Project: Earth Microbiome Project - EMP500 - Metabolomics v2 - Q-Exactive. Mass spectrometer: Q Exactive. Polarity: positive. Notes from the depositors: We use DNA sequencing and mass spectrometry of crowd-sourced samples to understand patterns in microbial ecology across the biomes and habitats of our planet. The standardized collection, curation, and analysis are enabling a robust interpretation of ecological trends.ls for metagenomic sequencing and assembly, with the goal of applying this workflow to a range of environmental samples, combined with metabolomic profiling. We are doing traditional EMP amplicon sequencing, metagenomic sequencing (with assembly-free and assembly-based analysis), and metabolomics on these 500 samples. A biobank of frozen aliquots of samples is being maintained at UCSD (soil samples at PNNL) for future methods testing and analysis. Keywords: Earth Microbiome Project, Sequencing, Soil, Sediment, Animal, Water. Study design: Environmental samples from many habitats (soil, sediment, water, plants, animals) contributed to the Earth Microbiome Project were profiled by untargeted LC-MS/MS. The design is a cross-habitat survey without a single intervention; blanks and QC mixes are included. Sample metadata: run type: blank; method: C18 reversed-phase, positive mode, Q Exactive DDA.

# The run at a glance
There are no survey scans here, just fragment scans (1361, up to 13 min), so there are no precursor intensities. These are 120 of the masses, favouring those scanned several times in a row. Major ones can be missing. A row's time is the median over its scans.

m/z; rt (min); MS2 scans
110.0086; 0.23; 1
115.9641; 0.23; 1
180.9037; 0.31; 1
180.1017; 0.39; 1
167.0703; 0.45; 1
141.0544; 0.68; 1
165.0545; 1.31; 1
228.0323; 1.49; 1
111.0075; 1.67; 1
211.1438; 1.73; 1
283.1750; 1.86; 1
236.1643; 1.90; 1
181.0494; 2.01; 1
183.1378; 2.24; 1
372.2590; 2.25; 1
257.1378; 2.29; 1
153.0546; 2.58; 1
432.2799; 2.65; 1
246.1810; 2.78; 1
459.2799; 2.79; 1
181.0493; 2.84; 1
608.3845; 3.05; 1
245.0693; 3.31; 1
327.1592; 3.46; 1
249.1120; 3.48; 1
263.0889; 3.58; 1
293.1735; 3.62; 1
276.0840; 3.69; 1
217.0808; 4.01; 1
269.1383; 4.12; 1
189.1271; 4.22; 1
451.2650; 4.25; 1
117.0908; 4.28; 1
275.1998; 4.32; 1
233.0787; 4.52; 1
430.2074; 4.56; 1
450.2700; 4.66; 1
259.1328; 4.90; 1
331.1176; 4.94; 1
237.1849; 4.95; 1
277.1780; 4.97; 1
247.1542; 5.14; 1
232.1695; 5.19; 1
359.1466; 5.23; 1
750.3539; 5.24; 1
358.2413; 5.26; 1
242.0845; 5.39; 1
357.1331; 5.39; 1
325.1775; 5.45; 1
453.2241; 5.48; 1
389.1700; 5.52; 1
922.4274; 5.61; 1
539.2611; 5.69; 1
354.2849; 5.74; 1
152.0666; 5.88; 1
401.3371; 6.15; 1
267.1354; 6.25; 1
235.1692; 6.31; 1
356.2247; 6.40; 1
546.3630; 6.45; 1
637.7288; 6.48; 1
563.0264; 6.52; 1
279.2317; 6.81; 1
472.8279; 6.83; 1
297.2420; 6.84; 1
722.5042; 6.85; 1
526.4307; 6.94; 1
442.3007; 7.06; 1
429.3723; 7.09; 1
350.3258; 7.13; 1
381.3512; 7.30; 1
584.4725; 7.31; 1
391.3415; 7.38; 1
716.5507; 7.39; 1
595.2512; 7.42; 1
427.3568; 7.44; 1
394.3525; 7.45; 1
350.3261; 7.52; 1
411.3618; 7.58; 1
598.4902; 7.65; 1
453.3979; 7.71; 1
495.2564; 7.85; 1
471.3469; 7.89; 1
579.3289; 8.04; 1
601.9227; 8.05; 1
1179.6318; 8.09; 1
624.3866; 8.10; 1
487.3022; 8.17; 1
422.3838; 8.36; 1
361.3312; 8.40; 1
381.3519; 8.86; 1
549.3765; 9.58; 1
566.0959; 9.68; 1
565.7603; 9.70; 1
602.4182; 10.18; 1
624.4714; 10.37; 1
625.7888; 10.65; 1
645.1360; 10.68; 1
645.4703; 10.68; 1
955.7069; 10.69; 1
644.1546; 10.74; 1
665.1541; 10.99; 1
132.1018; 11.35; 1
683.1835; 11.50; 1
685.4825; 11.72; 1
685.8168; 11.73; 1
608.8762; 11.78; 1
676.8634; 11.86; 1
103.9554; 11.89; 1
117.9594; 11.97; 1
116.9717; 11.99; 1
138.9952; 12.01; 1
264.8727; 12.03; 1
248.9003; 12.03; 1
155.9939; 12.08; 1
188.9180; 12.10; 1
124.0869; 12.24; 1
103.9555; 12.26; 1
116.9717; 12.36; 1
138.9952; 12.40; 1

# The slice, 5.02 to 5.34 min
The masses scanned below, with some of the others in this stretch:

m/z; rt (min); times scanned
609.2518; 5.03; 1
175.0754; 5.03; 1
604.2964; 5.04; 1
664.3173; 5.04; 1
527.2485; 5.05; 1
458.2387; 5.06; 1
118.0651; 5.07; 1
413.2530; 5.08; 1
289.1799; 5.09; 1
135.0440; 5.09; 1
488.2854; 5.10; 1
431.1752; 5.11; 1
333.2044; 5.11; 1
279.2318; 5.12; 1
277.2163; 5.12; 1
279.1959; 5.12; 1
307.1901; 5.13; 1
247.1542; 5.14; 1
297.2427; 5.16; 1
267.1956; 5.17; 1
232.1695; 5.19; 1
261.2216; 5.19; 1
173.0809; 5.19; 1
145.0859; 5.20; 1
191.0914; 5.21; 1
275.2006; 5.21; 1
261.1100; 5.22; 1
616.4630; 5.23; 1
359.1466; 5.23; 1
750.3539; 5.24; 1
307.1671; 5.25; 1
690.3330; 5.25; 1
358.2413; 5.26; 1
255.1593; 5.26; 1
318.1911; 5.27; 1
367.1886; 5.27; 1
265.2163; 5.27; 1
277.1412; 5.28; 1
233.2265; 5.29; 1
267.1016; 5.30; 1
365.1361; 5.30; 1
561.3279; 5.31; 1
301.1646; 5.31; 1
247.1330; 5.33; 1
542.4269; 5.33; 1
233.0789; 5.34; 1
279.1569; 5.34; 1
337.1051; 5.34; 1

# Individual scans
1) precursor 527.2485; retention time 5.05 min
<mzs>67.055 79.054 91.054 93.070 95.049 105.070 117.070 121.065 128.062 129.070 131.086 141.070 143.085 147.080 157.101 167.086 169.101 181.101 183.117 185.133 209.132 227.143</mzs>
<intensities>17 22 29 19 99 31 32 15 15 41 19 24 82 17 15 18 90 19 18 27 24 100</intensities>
Ion formula C26H39O11+; adduct and structure open.
Peak formulas, by exact mass: 67.055 C5H7+; 79.054 C6H7+; 91.054 C7H7+; 93.070 C7H9+; 95.049 C6H7O+; 105.070 C8H9+; 117.070 C9H9+; 121.065 C8H9O+; 128.062 C10H8+•; 129.070 C10H9+; 131.086 C10H11+; 141.070 C11H9+; 143.085 C11H11+; 147.080 C10H11O+; 157.101 C12H13+; 167.086 C13H11+; 169.101 C13H13+; 181.101 C14H13+; 183.117 C14H15+; 185.133 C14H17+; 209.132 C16H17+; 227.143 C16H19O+

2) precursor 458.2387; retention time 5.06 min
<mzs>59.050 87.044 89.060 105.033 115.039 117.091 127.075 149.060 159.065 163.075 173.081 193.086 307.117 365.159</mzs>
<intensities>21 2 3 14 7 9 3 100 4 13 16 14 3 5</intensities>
Likely formula C22H32O9 ([M+NH4]+, ion C22H36NO9+). Class: Benzene and substituted derivatives.
Peak formulas, by exact mass: 59.050 C3H7O+; 105.033 C7H5O+; 115.039 C5H7O3+; 117.091 C6H13O2+; 149.060 C9H9O2+; 159.065 C7H11O4+; 163.075 C10H11O2+; 173.081 C8H13O4+; 193.086 C11H13O3+; 365.159 C19H25O7+

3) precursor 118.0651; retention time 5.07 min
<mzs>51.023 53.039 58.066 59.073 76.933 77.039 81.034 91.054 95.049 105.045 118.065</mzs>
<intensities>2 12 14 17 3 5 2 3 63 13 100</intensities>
Tentative composition C8H8N+.

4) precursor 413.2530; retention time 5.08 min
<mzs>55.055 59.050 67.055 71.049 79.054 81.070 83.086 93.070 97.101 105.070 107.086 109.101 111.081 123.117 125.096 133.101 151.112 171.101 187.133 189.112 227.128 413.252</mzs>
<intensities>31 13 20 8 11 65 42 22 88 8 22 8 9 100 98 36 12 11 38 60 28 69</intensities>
Tentative composition C22H37O7+.
Peak formulas, by exact mass: 55.055 C4H7+; 59.050 C3H7O+; 67.055 C5H7+; 71.049 C4H7O+; 79.054 C6H7+; 81.070 C6H9+; 83.086 C6H11+; 93.070 C7H9+; 97.101 C7H13+; 105.070 C8H9+; 107.086 C8H11+; 109.101 C8H13+; 111.081 C7H11O+; 123.117 C9H15+; 125.096 C8H13O+; 133.101 C10H13+; 151.112 C10H15O+; 171.101 C9H15O3+; 187.133 C10H19O3+; 189.112 C9H17O4+; 227.128 C12H19O4+; 413.252 C22H37O7+ precursor

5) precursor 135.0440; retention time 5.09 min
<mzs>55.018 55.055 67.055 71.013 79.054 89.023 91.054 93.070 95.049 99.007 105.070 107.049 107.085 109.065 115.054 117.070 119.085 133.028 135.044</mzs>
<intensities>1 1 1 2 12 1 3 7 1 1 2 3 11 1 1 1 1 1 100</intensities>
Ion formula C8H7O2+; adduct and structure open.

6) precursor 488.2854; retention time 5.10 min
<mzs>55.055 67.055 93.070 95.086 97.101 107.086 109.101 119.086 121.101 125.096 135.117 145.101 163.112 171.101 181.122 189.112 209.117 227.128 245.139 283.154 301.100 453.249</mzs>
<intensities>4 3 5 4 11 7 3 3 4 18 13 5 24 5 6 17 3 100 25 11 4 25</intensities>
Likely formula C24H38O9 ([M+NH4]+, ion C24H42NO9+). Another ion of the same compound would help confirm this.
Peak formulas, by exact mass: 93.070 C7H9+; 97.101 C7H13+; 107.086 C8H11+; 125.096 C8H13O+; 135.117 C10H15+; 145.101 C11H13+; 163.112 C11H15O+; 171.101 C9H15O3+; 181.122 C11H17O2+; 189.112 C9H17O4+; 227.128 C12H19O4+; 245.139 C12H21O5+; 283.154 C15H23O5+; 453.249 C24H37O8+

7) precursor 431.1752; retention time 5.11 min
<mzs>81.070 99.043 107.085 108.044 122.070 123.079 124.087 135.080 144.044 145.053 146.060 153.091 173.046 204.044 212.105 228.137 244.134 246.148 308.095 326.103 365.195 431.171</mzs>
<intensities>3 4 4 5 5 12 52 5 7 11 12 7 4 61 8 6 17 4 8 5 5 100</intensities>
By mass alone: 153.091 C9H13O2+, 124.087 C6H10N3+, 107.085 C8H11+, 81.070 C6H9+.

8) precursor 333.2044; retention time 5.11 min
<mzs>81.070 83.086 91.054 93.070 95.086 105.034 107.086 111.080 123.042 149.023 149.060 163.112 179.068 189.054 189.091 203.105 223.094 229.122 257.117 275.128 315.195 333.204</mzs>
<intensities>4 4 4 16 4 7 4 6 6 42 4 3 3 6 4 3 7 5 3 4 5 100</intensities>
Tentative composition C20H29O4+. This scan alone may not settle the call.
Peak formulas, by exact mass: 81.070 C6H9+; 83.086 C6H11+; 91.054 C7H7+; 93.070 C7H9+; 95.086 C7H11+; 105.034 C7H5O+; 107.086 C8H11+; 111.080 C7H11O+; 149.023 C8H5O3+; 149.060 C9H9O2+; 163.112 C11H15O+; 189.054 C11H9O3+; 189.091 C12H13O2+; 229.122 C15H17O2+; 275.128 C16H19O4+; 315.195 C20H27O3+; 333.204 C20H29O4+ precursor

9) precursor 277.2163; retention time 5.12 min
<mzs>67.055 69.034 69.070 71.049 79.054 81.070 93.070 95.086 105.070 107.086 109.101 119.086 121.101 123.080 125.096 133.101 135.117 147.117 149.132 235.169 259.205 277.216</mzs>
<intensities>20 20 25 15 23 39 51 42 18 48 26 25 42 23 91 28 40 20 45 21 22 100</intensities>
Ion formula C18H29O2+; adduct and structure open. This scan alone may not settle the call.
Peak formulas, by exact mass: 67.055 C5H7+; 69.034 C4H5O+; 69.070 C5H9+; 71.049 C4H7O+; 79.054 C6H7+; 81.070 C6H9+; 93.070 C7H9+; 95.086 C7H11+; 105.070 C8H9+; 107.086 C8H11+; 109.101 C8H13+; 119.086 C9H11+; 121.101 C9H13+; 123.080 C8H11O+; 125.096 C8H13O+; 133.101 C10H13+; 135.117 C10H15+; 147.117 C11H15+; 149.132 C11H17+; 235.169 C15H23O2+; 259.205 C18H27O+; 277.216 C18H29O2+ precursor

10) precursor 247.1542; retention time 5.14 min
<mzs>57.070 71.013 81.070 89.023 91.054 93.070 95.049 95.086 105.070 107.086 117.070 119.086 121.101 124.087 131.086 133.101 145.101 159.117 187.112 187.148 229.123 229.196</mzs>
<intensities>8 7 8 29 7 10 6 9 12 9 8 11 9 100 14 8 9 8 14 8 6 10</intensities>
Tentative composition C12H23O5+. This scan alone may not settle the call.

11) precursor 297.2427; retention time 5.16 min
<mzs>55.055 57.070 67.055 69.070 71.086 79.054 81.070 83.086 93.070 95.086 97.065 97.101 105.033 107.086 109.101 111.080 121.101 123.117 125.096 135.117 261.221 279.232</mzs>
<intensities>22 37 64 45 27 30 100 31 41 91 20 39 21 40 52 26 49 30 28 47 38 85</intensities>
Tentatively the lipid FA 18:1;O2 (C18H34O4, [M+H-H2O]+).
Peak formulas, by exact mass: 55.055 C4H7+; 57.070 C4H9+; 67.055 C5H7+; 69.070 C5H9+; 71.086 C5H11+; 79.054 C6H7+; 81.070 C6H9+; 83.086 C6H11+; 93.070 C7H9+; 95.086 C7H11+; 97.065 C6H9O+; 97.101 C7H13+; 105.033 C7H5O+; 107.086 C8H11+; 109.101 C8H13+; 111.080 C7H11O+; 121.101 C9H13+; 123.117 C9H15+; 125.096 C8H13O+; 135.117 C10H15+; 261.221 C18H29O+; 279.232 C18H31O2+

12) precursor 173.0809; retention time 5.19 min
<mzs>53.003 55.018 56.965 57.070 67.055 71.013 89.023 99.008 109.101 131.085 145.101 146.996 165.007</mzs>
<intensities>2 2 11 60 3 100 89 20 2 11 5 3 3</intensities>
Ion formula C8H13O4+; adduct and structure open.
Peak formulas, by exact mass: 57.070 C4H9+; 71.013 C3H3O2+; 89.023 C3H5O3+; 99.008 C4H3O3+

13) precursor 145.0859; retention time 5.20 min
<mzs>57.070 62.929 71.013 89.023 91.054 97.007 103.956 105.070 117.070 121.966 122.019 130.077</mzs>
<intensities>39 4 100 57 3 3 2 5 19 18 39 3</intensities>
Likely formula C7H12O3 ([M+H]+, ion C7H13O3+).
Peak formulas, by exact mass: 57.070 C4H9+; 71.013 C3H3O2+; 89.023 C3H5O3+
Candidates for C7H12O3 [M+H]+, with the chance of each: butyl 3-oxopropanoate, CCCCOC(=O)CC=O: 0.18; other: 0.82

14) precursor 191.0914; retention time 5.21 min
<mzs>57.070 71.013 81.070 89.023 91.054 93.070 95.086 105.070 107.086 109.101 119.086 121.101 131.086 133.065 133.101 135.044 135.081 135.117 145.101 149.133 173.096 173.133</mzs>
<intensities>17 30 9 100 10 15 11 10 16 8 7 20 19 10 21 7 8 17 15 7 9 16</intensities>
Likely formula C8H14O5 ([M+H]+, ion C8H15O5+). Class: Hydroxy acids and derivatives.
Peak formulas, by exact mass: 57.070 C4H9+; 71.013 C3H3O2+; 81.070 C6H9+; 89.023 C3H5O3+; 91.054 C7H7+; 93.070 C7H9+; 95.086 C7H11+

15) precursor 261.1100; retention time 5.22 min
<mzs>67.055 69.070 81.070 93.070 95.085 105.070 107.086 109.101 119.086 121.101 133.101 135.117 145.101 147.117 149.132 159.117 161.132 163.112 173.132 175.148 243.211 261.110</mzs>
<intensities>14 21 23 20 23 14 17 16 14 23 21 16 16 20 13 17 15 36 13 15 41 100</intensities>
Likely formula C13H18O4 ([M+Na]+, ion C13H18NaO4+).
Peak formulas, by exact mass: 67.055 C5H7+; 69.070 C5H9+; 81.070 C6H9+; 93.070 C7H9+; 95.085 C7H11+; 105.070 C8H9+; 107.086 C8H11+; 109.101 C8H13+; 119.086 C9H11+; 121.101 C9H13+; 133.101 C10H13+; 135.117 C10H15+; 145.101 C11H13+; 147.117 C11H15+; 149.132 C11H17+; 159.117 C12H15+; 163.112 C11H15O+; 261.110 C13H18NaO4+ precursor

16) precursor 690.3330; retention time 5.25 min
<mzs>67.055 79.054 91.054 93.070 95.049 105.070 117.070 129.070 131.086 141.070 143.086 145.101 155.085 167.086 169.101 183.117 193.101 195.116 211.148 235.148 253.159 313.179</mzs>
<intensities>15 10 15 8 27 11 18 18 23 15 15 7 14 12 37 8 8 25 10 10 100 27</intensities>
Likely formula C32H48O15 ([M+NH4]+, ion C32H52NO15+).
Peak formulas, by exact mass: 67.055 C5H7+; 79.054 C6H7+; 91.054 C7H7+; 93.070 C7H9+; 95.049 C6H7O+; 105.070 C8H9+; 117.070 C9H9+; 129.070 C10H9+; 131.086 C10H11+; 141.070 C11H9+; 143.086 C11H11+; 145.101 C11H13+; 155.085 C12H11+; 167.086 C13H11+; 169.101 C13H13+; 183.117 C14H15+; 193.101 C15H13+; 195.116 C15H15+; 211.148 C16H19+; 235.148 C18H19+; 253.159 C18H21O+; 313.179 C20H25O3+

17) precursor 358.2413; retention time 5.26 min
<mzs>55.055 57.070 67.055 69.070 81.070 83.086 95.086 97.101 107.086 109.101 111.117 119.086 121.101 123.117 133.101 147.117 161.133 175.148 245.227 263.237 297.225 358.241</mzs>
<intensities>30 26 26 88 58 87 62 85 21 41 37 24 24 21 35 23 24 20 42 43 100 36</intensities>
Formula candidates: C19H36NO3S+ 0.82. Top candidate: [M+H]+ of C19H35NO3S. Assuming C19H36NO3S+: assigned ions: 297.225 C18H33OS+, 263.237 C18H31O+, 245.227 C18H29+, 175.148 C13H19+, 161.133 C12H17+, 147.117 C11H15+, 133.101 C10H13+, 123.117 C9H15+, 121.101 C9H13+, 119.086 C9H11+, 111.117 C8H15+, 109.101 C8H13+, 107.086 C8H11+, 97.101 C7H13+, 95.086 C7H11+, 83.086 C6H11+, 81.070 C6H9+, 69.070 C5H9+, 67.055 C5H7+, 57.070 C4H9+, 55.055 C4H7+.

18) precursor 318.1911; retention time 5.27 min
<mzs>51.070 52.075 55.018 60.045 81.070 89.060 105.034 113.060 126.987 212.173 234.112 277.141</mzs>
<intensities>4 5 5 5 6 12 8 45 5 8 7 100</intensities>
Tentative composition C15H28NO6+. Another ion of the same compound would help confirm this.

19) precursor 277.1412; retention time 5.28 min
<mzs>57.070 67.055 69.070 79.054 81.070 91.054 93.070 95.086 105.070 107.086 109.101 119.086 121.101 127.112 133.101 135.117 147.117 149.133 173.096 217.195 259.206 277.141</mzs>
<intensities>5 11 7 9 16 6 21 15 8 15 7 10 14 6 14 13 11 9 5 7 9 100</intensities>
Likely formula C14H22O4 ([M+Na]+, ion C14H22NaO4+).
Peak formulas, by exact mass: 57.070 C4H9+; 67.055 C5H7+; 69.070 C5H9+; 79.054 C6H7+; 81.070 C6H9+; 91.054 C7H7+; 93.070 C7H9+; 95.086 C7H11+; 105.070 C8H9+; 107.086 C8H11+; 109.101 C8H13+; 119.086 C9H11+; 121.101 C9H13+; 127.112 C8H15O+; 133.101 C10H13+; 135.117 C10H15+; 147.117 C11H15+; 149.133 C11H17+; 173.096 C12H13O+; 277.141 C14H22NaO4+ precursor

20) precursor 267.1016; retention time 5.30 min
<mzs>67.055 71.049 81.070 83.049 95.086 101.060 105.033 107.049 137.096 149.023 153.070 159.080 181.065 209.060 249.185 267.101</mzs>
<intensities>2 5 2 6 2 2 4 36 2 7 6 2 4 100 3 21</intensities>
Ion formula C17H15O3+; adduct and structure open.
Peak formulas, by exact mass: 71.049 C4H7O+; 83.049 C5H7O+; 105.033 C7H5O+; 107.049 C7H7O+; 149.023 C8H5O3+; 153.070 C12H9+; 209.060 C14H9O2+; 267.101 C17H15O3+ precursor

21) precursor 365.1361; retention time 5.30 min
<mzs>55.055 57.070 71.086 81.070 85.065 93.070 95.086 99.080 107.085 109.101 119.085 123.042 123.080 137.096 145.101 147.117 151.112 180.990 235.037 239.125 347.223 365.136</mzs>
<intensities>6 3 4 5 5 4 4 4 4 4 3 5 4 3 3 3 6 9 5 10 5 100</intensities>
Tentative composition C20H22NaO5+. Another ion of the same compound would help confirm this.
Peak formulas, by exact mass: 55.055 C4H7+; 57.070 C4H9+; 71.086 C5H11+; 81.070 C6H9+; 85.065 C5H9O+; 93.070 C7H9+; 95.086 C7H11+; 99.080 C6H11O+; 107.085 C8H11+; 109.101 C8H13+; 119.085 C9H11+; 123.042 C5H8NaO2+; 123.080 C8H11O+; 137.096 C9H13O+; 145.101 C11H13+; 147.117 C11H15+; 151.112 C10H15O+; 235.037 C13H8NaO3+; 365.136 C20H22NaO5+ precursor

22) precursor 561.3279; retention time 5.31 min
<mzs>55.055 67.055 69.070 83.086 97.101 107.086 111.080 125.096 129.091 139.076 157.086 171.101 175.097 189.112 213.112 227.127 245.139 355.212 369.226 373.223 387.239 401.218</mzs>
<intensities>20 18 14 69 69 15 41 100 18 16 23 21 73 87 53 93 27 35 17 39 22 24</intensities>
Tentative composition C28H49O11+.
Peak formulas, by exact mass: 55.055 C4H7+; 67.055 C5H7+; 69.070 C5H9+; 83.086 C6H11+; 97.101 C7H13+; 107.086 C8H11+; 111.080 C7H11O+; 125.096 C8H13O+; 129.091 C7H13O2+; 139.076 C8H11O2+; 157.086 C8H13O3+; 171.101 C9H15O3+; 175.097 C8H15O4+; 189.112 C9H17O4+; 213.112 C11H17O4+; 227.127 C12H19O4+; 245.139 C12H21O5+; 355.212 C19H31O6+; 369.226 C20H33O6+; 373.223 C19H33O7+; 401.218 C20H33O8+

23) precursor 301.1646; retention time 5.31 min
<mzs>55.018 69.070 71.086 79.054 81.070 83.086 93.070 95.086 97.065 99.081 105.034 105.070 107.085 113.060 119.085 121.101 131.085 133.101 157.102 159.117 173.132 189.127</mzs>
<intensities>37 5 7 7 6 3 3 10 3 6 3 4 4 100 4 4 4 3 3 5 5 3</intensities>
Likely formula C15H24O6 ([M+H]+, ion C15H25O6+).
Peak formulas, by exact mass: 55.018 C3H3O+; 69.070 C5H9+; 71.086 C5H11+; 79.054 C6H7+; 81.070 C6H9+; 95.086 C7H11+; 99.081 C6H11O+; 105.070 C8H9+; 113.060 C6H9O2+; 159.117 C12H15+; 173.132 C13H17+
Candidates for C15H24O6 [M+H]+, with the chance of each: 2-[2-(2-prop-2-enoyloxypropoxy)propoxy]propyl prop-2-enoate, C=CC(=O)OCC(C)OCC(C)OCC(C)OC(=O)C=C: 0.21; C=CC(=O)OC(C)COCC(C)OCC(C)OC(=O)C=C: 0.08; C=CC(=O)OC(C)COCC(C)OC(=CC(C)C)C(=O)O: 0.08; C=CC(=O)OCC(C)OC(C)COCC(C)OC(=O)C=C: 0.05; 3-[2-(2-prop-2-enoyloxypropoxy)propoxy]propyl prop-2-enoate, C=CC(=O)OCCCOCC(C)OCC(C)OC(=O)C=C: 0.03; other: 0.55

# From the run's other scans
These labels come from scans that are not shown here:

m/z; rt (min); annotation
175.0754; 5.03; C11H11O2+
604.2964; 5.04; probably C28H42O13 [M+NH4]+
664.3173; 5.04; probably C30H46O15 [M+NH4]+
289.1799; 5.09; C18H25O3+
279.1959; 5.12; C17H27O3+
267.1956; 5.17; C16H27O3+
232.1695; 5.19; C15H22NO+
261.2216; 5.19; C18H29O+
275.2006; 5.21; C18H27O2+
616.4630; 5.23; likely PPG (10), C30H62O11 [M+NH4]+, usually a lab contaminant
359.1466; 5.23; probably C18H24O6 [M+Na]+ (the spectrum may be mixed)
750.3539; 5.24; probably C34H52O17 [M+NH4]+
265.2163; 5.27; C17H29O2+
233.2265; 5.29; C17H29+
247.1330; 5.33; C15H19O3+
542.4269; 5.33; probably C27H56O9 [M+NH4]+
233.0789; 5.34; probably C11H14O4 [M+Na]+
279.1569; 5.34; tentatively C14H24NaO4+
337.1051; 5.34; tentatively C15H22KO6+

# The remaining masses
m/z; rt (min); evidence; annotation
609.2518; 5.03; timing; probably [M+Na]+ of the molecule that gives 604.2964 (C28H42O13)
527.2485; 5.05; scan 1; C26H39O11+
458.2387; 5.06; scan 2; probably C22H32O9 [M+NH4]+
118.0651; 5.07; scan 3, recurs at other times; tentatively C8H8N+ (perhaps background, or a peak's tail)
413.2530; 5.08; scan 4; tentatively C22H37O7+
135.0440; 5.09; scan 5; probably C8H7O2+
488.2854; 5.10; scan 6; probably C24H38O9 [M+NH4]+
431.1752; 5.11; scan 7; not assigned
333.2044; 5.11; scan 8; tentatively C20H29O4+
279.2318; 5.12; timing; probably [M+H-2H2O]+ of the molecule that gives 297.2427 (tentatively FA 18:1;O2)
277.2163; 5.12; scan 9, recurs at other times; probably C18H29O2+ (perhaps background, or a peak's tail)
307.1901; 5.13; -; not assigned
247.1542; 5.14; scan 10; tentatively C12H23O5+
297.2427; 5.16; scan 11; tentatively FA 18:1;O2, C18H34O4 [M+H-H2O]+
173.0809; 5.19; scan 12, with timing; probably [M+H-H2O]+ of the molecule that gives 191.0914 (C8H14O5)
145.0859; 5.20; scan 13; probably C7H12O3 [M+H]+
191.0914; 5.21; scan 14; probably C8H14O5 [M+H]+
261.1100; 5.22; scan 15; probably C13H18O4 [M+Na]+
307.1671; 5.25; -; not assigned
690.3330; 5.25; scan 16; probably C32H48O15 [M+NH4]+
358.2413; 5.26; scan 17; not assigned
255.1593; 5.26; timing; probably [M+H]+ of the molecule that gives 277.1412 (C14H22O4)
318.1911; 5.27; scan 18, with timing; probably [M+NH4]+ of the molecule that gives 301.1646 (C15H24O6)
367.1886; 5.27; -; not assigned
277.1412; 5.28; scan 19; probably C14H22O4 [M+Na]+
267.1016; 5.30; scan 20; C17H15O3+
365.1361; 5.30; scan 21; tentatively C20H22NaO5+
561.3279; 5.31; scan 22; tentatively C28H49O11+
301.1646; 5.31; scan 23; probably C15H24O6 [M+H]+

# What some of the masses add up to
- At 5.04 min, 2 masses probably come from one molecule, C28H42O13: 604.2964 [M+NH4]+ and 609.2518 [M+Na]+.
- At 5.16 min, 2 masses probably come from one molecule, tentatively FA 18:1;O2 (C18H34O4): 297.2427 [M+H-H2O]+ and 279.2318 [M+H-2H2O]+.
- At 5.21 min, 2 masses probably come from one molecule, C8H14O5: 191.0914 [M+H]+ and 173.0809 [M+H-H2O]+.
- At 5.28 min, 2 masses probably come from one molecule, C14H22O4: 277.1412 [M+Na]+ and 255.1593 [M+H]+.
- At 5.31 min, 2 masses probably come from one molecule, C15H24O6: 301.1646 [M+H]+ and 318.1911 [M+NH4]+.